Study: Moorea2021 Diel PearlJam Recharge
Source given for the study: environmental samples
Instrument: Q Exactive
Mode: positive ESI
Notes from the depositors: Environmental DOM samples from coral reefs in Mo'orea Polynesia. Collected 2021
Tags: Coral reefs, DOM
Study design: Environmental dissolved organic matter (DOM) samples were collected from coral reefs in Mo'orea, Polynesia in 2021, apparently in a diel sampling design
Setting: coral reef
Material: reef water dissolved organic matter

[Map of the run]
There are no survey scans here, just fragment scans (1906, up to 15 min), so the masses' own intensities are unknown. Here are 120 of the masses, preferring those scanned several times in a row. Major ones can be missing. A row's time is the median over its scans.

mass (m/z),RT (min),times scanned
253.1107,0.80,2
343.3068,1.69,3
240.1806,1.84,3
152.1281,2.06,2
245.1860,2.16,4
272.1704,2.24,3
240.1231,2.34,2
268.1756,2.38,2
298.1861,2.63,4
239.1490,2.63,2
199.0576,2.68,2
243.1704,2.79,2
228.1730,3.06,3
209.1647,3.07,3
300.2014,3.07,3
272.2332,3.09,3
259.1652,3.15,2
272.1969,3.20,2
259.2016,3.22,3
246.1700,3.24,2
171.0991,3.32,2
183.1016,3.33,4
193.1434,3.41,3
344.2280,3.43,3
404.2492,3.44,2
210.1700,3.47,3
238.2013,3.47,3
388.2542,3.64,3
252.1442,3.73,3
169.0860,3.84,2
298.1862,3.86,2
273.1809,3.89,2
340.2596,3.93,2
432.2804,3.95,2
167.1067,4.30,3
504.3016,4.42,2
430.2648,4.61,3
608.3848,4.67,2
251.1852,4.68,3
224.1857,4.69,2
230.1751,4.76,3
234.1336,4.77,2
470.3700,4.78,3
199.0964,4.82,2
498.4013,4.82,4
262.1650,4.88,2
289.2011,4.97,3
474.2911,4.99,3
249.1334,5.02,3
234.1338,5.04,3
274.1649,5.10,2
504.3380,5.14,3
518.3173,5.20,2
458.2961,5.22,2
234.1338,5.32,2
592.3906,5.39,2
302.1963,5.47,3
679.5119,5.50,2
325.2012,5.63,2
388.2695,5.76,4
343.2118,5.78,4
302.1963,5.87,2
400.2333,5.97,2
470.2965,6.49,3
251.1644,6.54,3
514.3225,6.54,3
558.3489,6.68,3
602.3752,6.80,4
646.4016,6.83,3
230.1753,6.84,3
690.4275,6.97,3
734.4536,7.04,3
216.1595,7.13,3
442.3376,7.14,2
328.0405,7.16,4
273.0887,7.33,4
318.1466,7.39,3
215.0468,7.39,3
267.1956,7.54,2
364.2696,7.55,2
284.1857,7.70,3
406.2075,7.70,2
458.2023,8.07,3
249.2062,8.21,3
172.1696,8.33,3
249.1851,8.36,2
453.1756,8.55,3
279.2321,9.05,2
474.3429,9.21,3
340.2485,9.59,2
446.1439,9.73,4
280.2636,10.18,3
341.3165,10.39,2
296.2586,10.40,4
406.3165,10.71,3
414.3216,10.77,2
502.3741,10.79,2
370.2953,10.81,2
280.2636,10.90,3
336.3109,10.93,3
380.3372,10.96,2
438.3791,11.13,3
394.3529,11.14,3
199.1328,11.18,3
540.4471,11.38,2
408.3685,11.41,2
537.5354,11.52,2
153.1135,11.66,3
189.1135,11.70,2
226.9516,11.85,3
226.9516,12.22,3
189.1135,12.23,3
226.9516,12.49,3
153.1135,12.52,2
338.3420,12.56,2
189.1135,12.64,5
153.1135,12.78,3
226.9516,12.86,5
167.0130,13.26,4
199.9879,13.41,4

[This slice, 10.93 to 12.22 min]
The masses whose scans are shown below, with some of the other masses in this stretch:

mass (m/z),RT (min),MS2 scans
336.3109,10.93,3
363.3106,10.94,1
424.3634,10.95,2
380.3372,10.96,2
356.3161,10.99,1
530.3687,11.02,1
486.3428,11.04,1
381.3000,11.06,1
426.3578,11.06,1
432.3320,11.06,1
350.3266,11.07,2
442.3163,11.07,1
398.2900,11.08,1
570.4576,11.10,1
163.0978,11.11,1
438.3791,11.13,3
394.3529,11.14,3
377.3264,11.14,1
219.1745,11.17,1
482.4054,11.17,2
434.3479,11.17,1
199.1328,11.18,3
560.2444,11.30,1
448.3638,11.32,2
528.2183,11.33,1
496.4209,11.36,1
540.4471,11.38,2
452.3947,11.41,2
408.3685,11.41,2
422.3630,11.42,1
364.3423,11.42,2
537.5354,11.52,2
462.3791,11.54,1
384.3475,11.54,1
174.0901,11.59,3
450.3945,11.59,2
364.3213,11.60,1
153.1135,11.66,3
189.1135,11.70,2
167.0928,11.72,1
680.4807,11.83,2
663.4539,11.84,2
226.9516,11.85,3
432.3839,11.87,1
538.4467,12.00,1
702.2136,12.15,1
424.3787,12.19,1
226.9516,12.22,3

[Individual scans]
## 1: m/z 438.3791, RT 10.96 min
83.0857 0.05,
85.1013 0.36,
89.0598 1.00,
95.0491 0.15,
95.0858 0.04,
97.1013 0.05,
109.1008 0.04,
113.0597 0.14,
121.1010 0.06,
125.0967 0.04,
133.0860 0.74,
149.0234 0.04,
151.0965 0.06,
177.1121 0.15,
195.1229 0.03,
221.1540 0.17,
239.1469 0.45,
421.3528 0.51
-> C23H52NO6+; most likely C23H48O6 as [M+NH4]+. No structure assigned. Likely class: Organooxygen compounds.
Peak formulas, by exact mass:
- 421.3528 C23H49O6+ (NH3 lost)
- 221.1540 C14H21O2+
- 151.0965 C6H15O4+
- 125.0967 C8H13O+
- 121.1010 C9H13+
- 113.0597 C6H9O2+
- 97.1013 C7H13+
- 95.0491 C6H7O+
- 85.1013 C6H13+
- 83.0857 C6H11+

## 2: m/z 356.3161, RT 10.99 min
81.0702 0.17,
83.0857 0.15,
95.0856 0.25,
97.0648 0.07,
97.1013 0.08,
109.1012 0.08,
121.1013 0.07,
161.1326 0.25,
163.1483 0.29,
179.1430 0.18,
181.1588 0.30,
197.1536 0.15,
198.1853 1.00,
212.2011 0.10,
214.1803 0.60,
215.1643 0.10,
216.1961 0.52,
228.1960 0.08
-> C21H42NO3+; most likely C21H41NO3 as [M+H]+. No structure assigned.
Peak formulas, by exact mass:
- 228.1960 C13H26NO2+
- 216.1961 C12H26NO2+
- 215.1643 C12H23O3+
- 214.1803 C12H24NO2+
- 212.2011 C13H26NO+
- 198.1853 C12H24NO+
- 197.1536 C12H21O2+
- 181.1588 C12H21O+
- 179.1430 C12H19O+
- 163.1483 C12H19+
- 161.1326 C12H17+
- 121.1013 C9H13+
- 109.1012 C8H13+
- 97.1013 C7H13+
- 97.0648 C6H9O+
- 95.0856 C7H11+
- 83.0857 C6H11+
- 81.0702 C6H9+

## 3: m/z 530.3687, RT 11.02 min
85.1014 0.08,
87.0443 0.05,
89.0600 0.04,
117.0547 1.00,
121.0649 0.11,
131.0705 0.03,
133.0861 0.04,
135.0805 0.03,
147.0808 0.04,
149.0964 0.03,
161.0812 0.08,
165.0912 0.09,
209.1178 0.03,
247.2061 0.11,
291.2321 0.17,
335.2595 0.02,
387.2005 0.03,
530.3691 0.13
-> The ion is C28H52NO8+.
Peak formulas, by exact mass:
- 530.3691 C28H52NO8+ (precursor)
- 291.2321 C19H31O2+
- 247.2061 C17H27O+
- 165.0912 C10H13O2+
- 161.0812 C7H13O4+
- 121.0649 C8H9O+
- 117.0547 C5H9O3+
- 87.0443 C4H7O2+
- 85.1014 C6H13+

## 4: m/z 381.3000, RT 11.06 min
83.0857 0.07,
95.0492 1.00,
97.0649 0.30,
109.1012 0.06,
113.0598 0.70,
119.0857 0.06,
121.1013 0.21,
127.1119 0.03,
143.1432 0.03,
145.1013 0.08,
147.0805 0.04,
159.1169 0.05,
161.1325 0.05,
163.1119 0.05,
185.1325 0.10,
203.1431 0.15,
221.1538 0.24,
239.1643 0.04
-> Best ion formula, uncertain: C23H41O4+.
Peak formulas, by exact mass:
- 239.1643 C14H23O3+
- 221.1538 C14H21O2+
- 203.1431 C14H19O+
- 185.1325 C14H17+
- 163.1119 C11H15O+
- 161.1325 C12H17+
- 159.1169 C12H15+
- 145.1013 C11H13+
- 121.1013 C9H13+
- 119.0857 C9H11+
- 113.0598 C6H9O2+
- 109.1012 C8H13+
- 97.0649 C6H9O+
- 95.0492 C6H7O+
- 83.0857 C6H11+

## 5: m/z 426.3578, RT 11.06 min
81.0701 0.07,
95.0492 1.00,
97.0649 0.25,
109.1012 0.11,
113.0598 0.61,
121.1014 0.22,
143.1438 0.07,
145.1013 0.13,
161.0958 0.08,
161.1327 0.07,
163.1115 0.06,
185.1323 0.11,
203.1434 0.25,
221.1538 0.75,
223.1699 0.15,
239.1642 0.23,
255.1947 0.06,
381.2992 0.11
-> The ion is C25H48NO4+.
Peak formulas, by exact mass:
- 381.2992 C23H41O4+ (C2H7N lost)
- 239.1642 C14H23O3+
- 223.1699 C14H23O2+
- 221.1538 C14H21O2+
- 203.1434 C14H19O+
- 185.1323 C14H17+
- 163.1115 C11H15O+
- 161.1327 C12H17+
- 161.0958 C11H13O+
- 145.1013 C11H13+
- 143.1438 C9H19O+
- 121.1014 C9H13+
- 113.0598 C6H9O2+
- 109.1012 C8H13+
- 97.0649 C6H9O+
- 95.0492 C6H7O+
- 81.0701 C6H9+

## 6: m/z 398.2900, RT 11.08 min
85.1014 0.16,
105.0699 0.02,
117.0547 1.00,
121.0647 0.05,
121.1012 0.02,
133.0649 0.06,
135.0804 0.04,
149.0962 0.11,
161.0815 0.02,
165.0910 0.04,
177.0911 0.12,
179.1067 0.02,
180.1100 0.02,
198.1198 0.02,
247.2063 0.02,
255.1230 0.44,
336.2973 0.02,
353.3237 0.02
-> C22H40NO5+; most likely C22H36O5 as [M+NH4]+. No structure assigned. Likely class: Phenol ethers.
Peak formulas, by exact mass:
- 255.1230 C13H19O5+
- 177.0911 C11H13O2+
- 149.0962 C10H13O+
- 135.0804 C9H11O+
- 133.0649 C9H9O+
- 121.0647 C8H9O+
- 117.0547 C5H9O3+
- 85.1014 C6H13+

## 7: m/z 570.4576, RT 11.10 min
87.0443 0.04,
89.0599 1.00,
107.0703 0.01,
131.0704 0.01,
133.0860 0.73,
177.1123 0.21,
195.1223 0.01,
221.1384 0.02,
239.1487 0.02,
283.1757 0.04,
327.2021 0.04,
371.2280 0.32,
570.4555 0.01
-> C29H64NO9+; most likely C29H60O9 as [M+NH4]+. No structure assigned. Likely class: Organooxygen compounds.
Peak formulas, by exact mass:
- 570.4555 C29H64NO9+ (precursor)
- 371.2280 C16H35O9+
- 177.1123 C8H17O4+
- 133.0860 C6H13O3+
- 89.0599 C4H9O2+
- 87.0443 C4H7O2+
Possible structures for C29H60O9 [M+NH4]+ (probability):
- CCCCCCCCCCCC(C)OCCOCCOCCOCCOCCOCCOCCOCCO, p=26%
- CCCCCCCCCCCCCOCCOCCOCCOCCOCCOCCOCCOCCO, p=14%
- CCCCCCCCCCC(CC)OCCOCCOCCOCCOCCOCCOCCOCCO (in silico), p=4%
- CCCCCCC(CCCCCC)OCCOCCOCCOCCOCCOCCOCCOCCO (in silico), p=3%
- none of these, p=53%

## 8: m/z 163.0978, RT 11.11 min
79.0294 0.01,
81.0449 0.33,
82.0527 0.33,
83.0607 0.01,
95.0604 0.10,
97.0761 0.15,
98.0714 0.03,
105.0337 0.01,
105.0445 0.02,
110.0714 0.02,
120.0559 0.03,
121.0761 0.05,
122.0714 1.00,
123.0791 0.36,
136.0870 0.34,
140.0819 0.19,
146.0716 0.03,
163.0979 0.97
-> The ion is C8H11N4+.
Peak formulas, by exact mass:
- 163.0979 C8H11N4+ (precursor)
- 136.0870 C7H10N3+ (HCN lost)
- 123.0791 C6H9N3+•
- 122.0714 C6H8N3+ (C2H3N lost)
- 121.0761 C7H9N2+ (CH2N2 lost)
- 97.0761 C5H9N2+ (C3H2N2 lost)
- 95.0604 C5H7N2+ (C3H4N2 lost)
- 81.0449 C4H5N2+ (C4H6N2 lost)

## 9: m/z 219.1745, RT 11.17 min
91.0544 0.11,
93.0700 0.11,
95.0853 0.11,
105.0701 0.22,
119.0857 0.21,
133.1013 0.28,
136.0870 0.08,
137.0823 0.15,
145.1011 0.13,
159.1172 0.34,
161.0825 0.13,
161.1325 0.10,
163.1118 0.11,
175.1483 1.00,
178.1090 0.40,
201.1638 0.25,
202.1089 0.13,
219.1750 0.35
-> The ion is C15H23O+.
Peak formulas, by exact mass:
- 219.1750 C15H23O+ (precursor)
- 201.1638 C15H21+ (H2O lost)
- 175.1483 C13H19+ (C2H4O lost)
- 163.1118 C11H15O+ (C4H8 lost)
- 161.1325 C12H17+ (C3H6O lost)
- 159.1172 C12H15+ (C3H8O lost)
- 145.1011 C11H13+ (C4H10O lost)
- 133.1013 C10H13+ (C5H10O lost)
- 119.0857 C9H11+
- 105.0701 C8H9+
- 95.0853 C7H11+
- 93.0700 C7H9+
- 91.0544 C7H7+

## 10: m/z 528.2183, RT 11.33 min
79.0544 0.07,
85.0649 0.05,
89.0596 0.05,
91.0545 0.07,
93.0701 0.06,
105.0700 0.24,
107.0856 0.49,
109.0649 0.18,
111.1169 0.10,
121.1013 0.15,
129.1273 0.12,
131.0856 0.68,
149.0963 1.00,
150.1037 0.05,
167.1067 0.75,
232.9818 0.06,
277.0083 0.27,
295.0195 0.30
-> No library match. Ranked ion formulas (unconfirmed): C25H39NO7PS+, score 0.12. Small ions: 149.0963 C10H13O+, 131.0856 C10H11+, 129.1273 C8H17O+, 121.1013 C9H13+, 111.1169 C8H15+, 109.0649 C7H9O+, 107.0856 C8H11+, 105.0700 C8H9+, 93.0701 C7H9+, 91.0545 C7H7+, 89.0596 C4H9O2+, 85.0649 C5H9O+, 79.0544 C6H7+.

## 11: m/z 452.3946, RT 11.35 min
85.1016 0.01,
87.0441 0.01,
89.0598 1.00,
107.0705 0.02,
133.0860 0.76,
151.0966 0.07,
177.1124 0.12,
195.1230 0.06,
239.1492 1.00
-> Likely CCCCCCCCCCCCCCOCCOCCOCCOCCOCCO or a close isomer (C24H50O6, [M+NH4]+). Likely class: Organooxygen compounds.
Peak formulas, by exact mass:
- 239.1492 C10H23O6+
- 195.1230 C8H19O5+
- 151.0966 C6H15O4+

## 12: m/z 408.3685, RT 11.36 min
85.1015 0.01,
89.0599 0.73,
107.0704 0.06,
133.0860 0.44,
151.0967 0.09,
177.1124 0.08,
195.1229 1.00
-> [M+NH4]+ of C22H46O5; a weak lead is 2-[2-[2-(2-tetradecoxyethoxy)ethoxy]ethoxy]ethanol, CCCCCCCCCCCCCCOCCOCCOCCOCCO or something close to it. Likely class: Organooxygen compounds.
Peak formulas, by exact mass:
- 195.1229 C8H19O5+
- 151.0967 C6H15O4+
- 107.0704 C4H11O3+

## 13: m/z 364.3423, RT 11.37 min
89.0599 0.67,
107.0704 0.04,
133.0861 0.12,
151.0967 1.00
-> [M+NH4]+ of C20H42O4; a weak lead is 2-[2-(2-tetradecoxyethoxy)ethoxy]ethanol, CCCCCCCCCCCCCCOCCOCCOCCO or something close to it. Likely class: Organooxygen compounds.
Peak formulas, by exact mass:
- 151.0967 C6H15O4+

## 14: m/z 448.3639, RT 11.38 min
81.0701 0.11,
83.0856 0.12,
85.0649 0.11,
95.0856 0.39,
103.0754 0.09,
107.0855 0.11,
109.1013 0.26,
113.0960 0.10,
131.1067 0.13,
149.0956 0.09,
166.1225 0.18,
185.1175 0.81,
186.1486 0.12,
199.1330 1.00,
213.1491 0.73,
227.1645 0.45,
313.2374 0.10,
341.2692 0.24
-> C24H50NO6+; most likely C24H46O6 as [M+NH4]+. No structure assigned. This scan alone may not settle the call.
Peak formulas, by exact mass:
- 227.1645 C13H23O3+
- 213.1491 C12H21O3+
- 199.1330 C11H19O3+
- 186.1486 C10H20NO2+
- 185.1175 C10H17O3+
- 166.1225 C10H16NO+
- 149.0956 C10H13O+
- 131.1067 C7H15O2+
- 113.0960 C7H13O+
- 109.1013 C8H13+
- 107.0855 C8H11+
- 103.0754 C5H11O2+
- 95.0856 C7H11+
- 85.0649 C5H9O+
- 83.0856 C6H11+
- 81.0701 C6H9+

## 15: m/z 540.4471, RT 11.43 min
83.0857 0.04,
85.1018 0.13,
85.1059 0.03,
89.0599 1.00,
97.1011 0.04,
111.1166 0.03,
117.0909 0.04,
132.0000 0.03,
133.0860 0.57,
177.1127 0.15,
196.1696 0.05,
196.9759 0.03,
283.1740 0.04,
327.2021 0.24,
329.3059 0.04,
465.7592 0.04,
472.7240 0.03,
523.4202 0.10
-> [M+NH4]+ of C28H58O8; a weak lead is CCCCCCCCCCCCCCOCCOCCOCCOCCOCCOCCOCCO or something close to it. Likely class: Organooxygen compounds.
Peak formulas, by exact mass:
- 523.4202 C28H59O8+ (NH3 lost)
- 327.2021 C14H31O8+
- 196.1696 C12H22NO+
- 117.0909 C6H13O2+
- 85.1018 C6H13+
- 83.0857 C6H11+

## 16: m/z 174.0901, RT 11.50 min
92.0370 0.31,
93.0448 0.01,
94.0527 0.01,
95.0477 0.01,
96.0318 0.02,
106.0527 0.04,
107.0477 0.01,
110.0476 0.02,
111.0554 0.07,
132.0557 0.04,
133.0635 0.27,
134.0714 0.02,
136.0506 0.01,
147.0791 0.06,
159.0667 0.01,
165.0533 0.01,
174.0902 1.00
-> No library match. No formula scored well. Mass differences fit HCN to 147.0791. Small ions: 134.0714 C7H8N3+, 132.0557 C7H6N3+.

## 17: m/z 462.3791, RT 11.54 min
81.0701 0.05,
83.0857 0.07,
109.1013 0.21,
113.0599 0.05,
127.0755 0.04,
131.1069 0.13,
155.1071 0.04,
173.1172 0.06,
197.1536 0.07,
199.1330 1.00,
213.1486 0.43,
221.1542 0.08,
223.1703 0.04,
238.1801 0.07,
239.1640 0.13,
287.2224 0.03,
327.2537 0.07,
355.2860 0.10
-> Best ion formula, uncertain: C25H52NO6+. This scan alone may not settle the call.
Peak formulas, by exact mass:
- 239.1640 C14H23O3+
- 238.1801 C14H24NO2+
- 221.1542 C14H21O2+
- 213.1486 C12H21O3+
- 199.1330 C11H19O3+
- 197.1536 C12H21O2+
- 173.1172 C9H17O3+
- 131.1069 C7H15O2+
- 113.0599 C6H9O2+
- 109.1013 C8H13+
- 83.0857 C6H11+
- 81.0701 C6H9+

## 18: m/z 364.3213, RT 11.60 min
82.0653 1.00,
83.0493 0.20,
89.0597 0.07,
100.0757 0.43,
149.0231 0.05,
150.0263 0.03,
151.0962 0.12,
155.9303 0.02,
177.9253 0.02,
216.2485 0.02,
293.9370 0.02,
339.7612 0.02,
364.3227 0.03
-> The ion is C23H42NO2+.
Peak formulas, by exact mass:
- 364.3227 C23H42NO2+ (precursor)
- 100.0757 C5H10NO+
- 83.0493 C5H7O+
- 82.0653 C5H8N+

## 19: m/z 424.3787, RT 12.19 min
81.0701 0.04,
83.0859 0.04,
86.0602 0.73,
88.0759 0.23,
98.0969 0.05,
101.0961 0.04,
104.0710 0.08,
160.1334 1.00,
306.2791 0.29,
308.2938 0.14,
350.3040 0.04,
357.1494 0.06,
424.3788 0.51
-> C26H50NO3+; most likely C26H49NO3 as [M+H]+. No structure assigned.
Peak formulas, by exact mass:
- 424.3788 C26H50NO3+ (precursor)
- 306.2791 C20H36NO+
- 160.1334 C8H18NO2+
- 104.0710 C4H10NO2+
- 101.0961 C6H13O+
- 98.0969 C6H12N+
- 88.0759 C4H10NO+
- 86.0602 C4H8NO+

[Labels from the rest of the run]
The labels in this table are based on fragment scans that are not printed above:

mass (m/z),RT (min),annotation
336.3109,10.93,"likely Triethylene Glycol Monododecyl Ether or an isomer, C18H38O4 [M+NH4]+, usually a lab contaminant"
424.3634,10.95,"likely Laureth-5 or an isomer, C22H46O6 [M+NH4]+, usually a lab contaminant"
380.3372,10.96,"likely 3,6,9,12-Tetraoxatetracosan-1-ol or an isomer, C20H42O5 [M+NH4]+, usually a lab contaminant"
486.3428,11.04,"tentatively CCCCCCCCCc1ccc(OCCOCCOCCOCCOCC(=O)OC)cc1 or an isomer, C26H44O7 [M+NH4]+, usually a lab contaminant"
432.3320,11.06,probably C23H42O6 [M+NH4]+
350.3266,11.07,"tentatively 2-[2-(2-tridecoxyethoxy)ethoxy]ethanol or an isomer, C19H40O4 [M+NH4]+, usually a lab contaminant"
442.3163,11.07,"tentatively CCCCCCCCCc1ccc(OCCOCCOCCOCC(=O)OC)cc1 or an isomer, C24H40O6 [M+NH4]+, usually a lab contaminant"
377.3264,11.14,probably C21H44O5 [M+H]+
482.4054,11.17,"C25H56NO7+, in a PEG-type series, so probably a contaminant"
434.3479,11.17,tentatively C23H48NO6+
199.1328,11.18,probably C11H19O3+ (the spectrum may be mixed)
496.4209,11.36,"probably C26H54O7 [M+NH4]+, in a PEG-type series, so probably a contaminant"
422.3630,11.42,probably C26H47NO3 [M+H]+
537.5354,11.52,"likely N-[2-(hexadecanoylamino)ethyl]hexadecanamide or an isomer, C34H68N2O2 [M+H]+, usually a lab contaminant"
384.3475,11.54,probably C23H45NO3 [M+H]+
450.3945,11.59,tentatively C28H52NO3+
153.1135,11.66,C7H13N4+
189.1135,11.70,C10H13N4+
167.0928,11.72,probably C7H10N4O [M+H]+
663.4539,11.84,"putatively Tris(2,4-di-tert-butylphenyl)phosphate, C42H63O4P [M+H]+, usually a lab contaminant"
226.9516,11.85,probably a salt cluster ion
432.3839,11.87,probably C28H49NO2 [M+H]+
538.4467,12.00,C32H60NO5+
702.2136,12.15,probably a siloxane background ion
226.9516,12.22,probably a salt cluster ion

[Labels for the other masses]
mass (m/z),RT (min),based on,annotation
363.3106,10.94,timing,"probably [M+H]+ of the molecule that gives 380.3372 (likely 3,6,9,12-Tetraoxatetracosan-1-ol or an isomer), usually a lab contaminant"
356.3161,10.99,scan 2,probably C21H41NO3 [M+H]+
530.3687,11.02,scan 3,"C28H52NO8+, in a PEG-type series, so probably a contaminant"
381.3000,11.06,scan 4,tentatively C23H41O4+
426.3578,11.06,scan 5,C25H48NO4+
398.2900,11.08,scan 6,"probably C22H36O5 [M+NH4]+, in a PEG-type series, so probably a contaminant"
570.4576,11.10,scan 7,"probably C29H60O9 [M+NH4]+, in a PEG-type series, so probably a contaminant"
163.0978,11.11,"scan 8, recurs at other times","C8H11N4+ (perhaps background, or a peak's tail)"
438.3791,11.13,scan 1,"probably C23H48O6 [M+NH4]+, in a PEG-type series, so probably a contaminant"
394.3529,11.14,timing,probably [M+NH4]+ of the molecule that gives 377.3264 (C21H44O5)
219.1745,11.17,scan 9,C15H23O+
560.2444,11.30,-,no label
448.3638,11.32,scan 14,probably C24H46O6 [M+NH4]+
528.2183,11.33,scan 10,no label
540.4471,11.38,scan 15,"tentatively CCCCCCCCCCCCCCOCCOCCOCCOCCOCCOCCOCCO or an isomer, C28H58O8 [M+NH4]+, usually a lab contaminant"
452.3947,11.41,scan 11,"likely CCCCCCCCCCCCCCOCCOCCOCCOCCOCCO or an isomer, C24H50O6 [M+NH4]+, usually a lab contaminant"
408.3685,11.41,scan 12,"tentatively 2-[2-[2-(2-tetradecoxyethoxy)ethoxy]ethoxy]ethanol or an isomer, C22H46O5 [M+NH4]+, usually a lab contaminant"
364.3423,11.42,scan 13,"tentatively 2-[2-(2-tetradecoxyethoxy)ethoxy]ethanol or an isomer, C20H42O4 [M+NH4]+, usually a lab contaminant"
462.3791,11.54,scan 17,tentatively C25H52NO6+
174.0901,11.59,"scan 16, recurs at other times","no label (perhaps background, or a peak's tail)"
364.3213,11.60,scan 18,C23H42NO2+
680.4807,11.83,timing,"probably [M+NH4]+ of the molecule that gives 663.4539 (putatively Tris(2,4-di-tert-butylphenyl)phosphate), usually a lab contaminant"
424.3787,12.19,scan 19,probably C26H49NO3 [M+H]+

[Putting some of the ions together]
- At 10.96 min, 2 masses probably come from one molecule, likely 3,6,9,12-Tetraoxatetracosan-1-ol or an isomer (C20H42O5), usually a lab contaminant: 380.3372 [M+NH4]+ and 363.3106 [M+H]+.
- At 11.14 min, 2 masses probably come from one molecule, C21H44O5: 377.3264 [M+H]+ and 394.3529 [M+NH4]+.
- At 11.84 min, 2 masses probably come from one molecule, putatively Tris(2,4-di-tert-butylphenyl)phosphate (C42H63O4P), usually a lab contaminant: 663.4539 [M+H]+ and 680.4807 [M+NH4]+.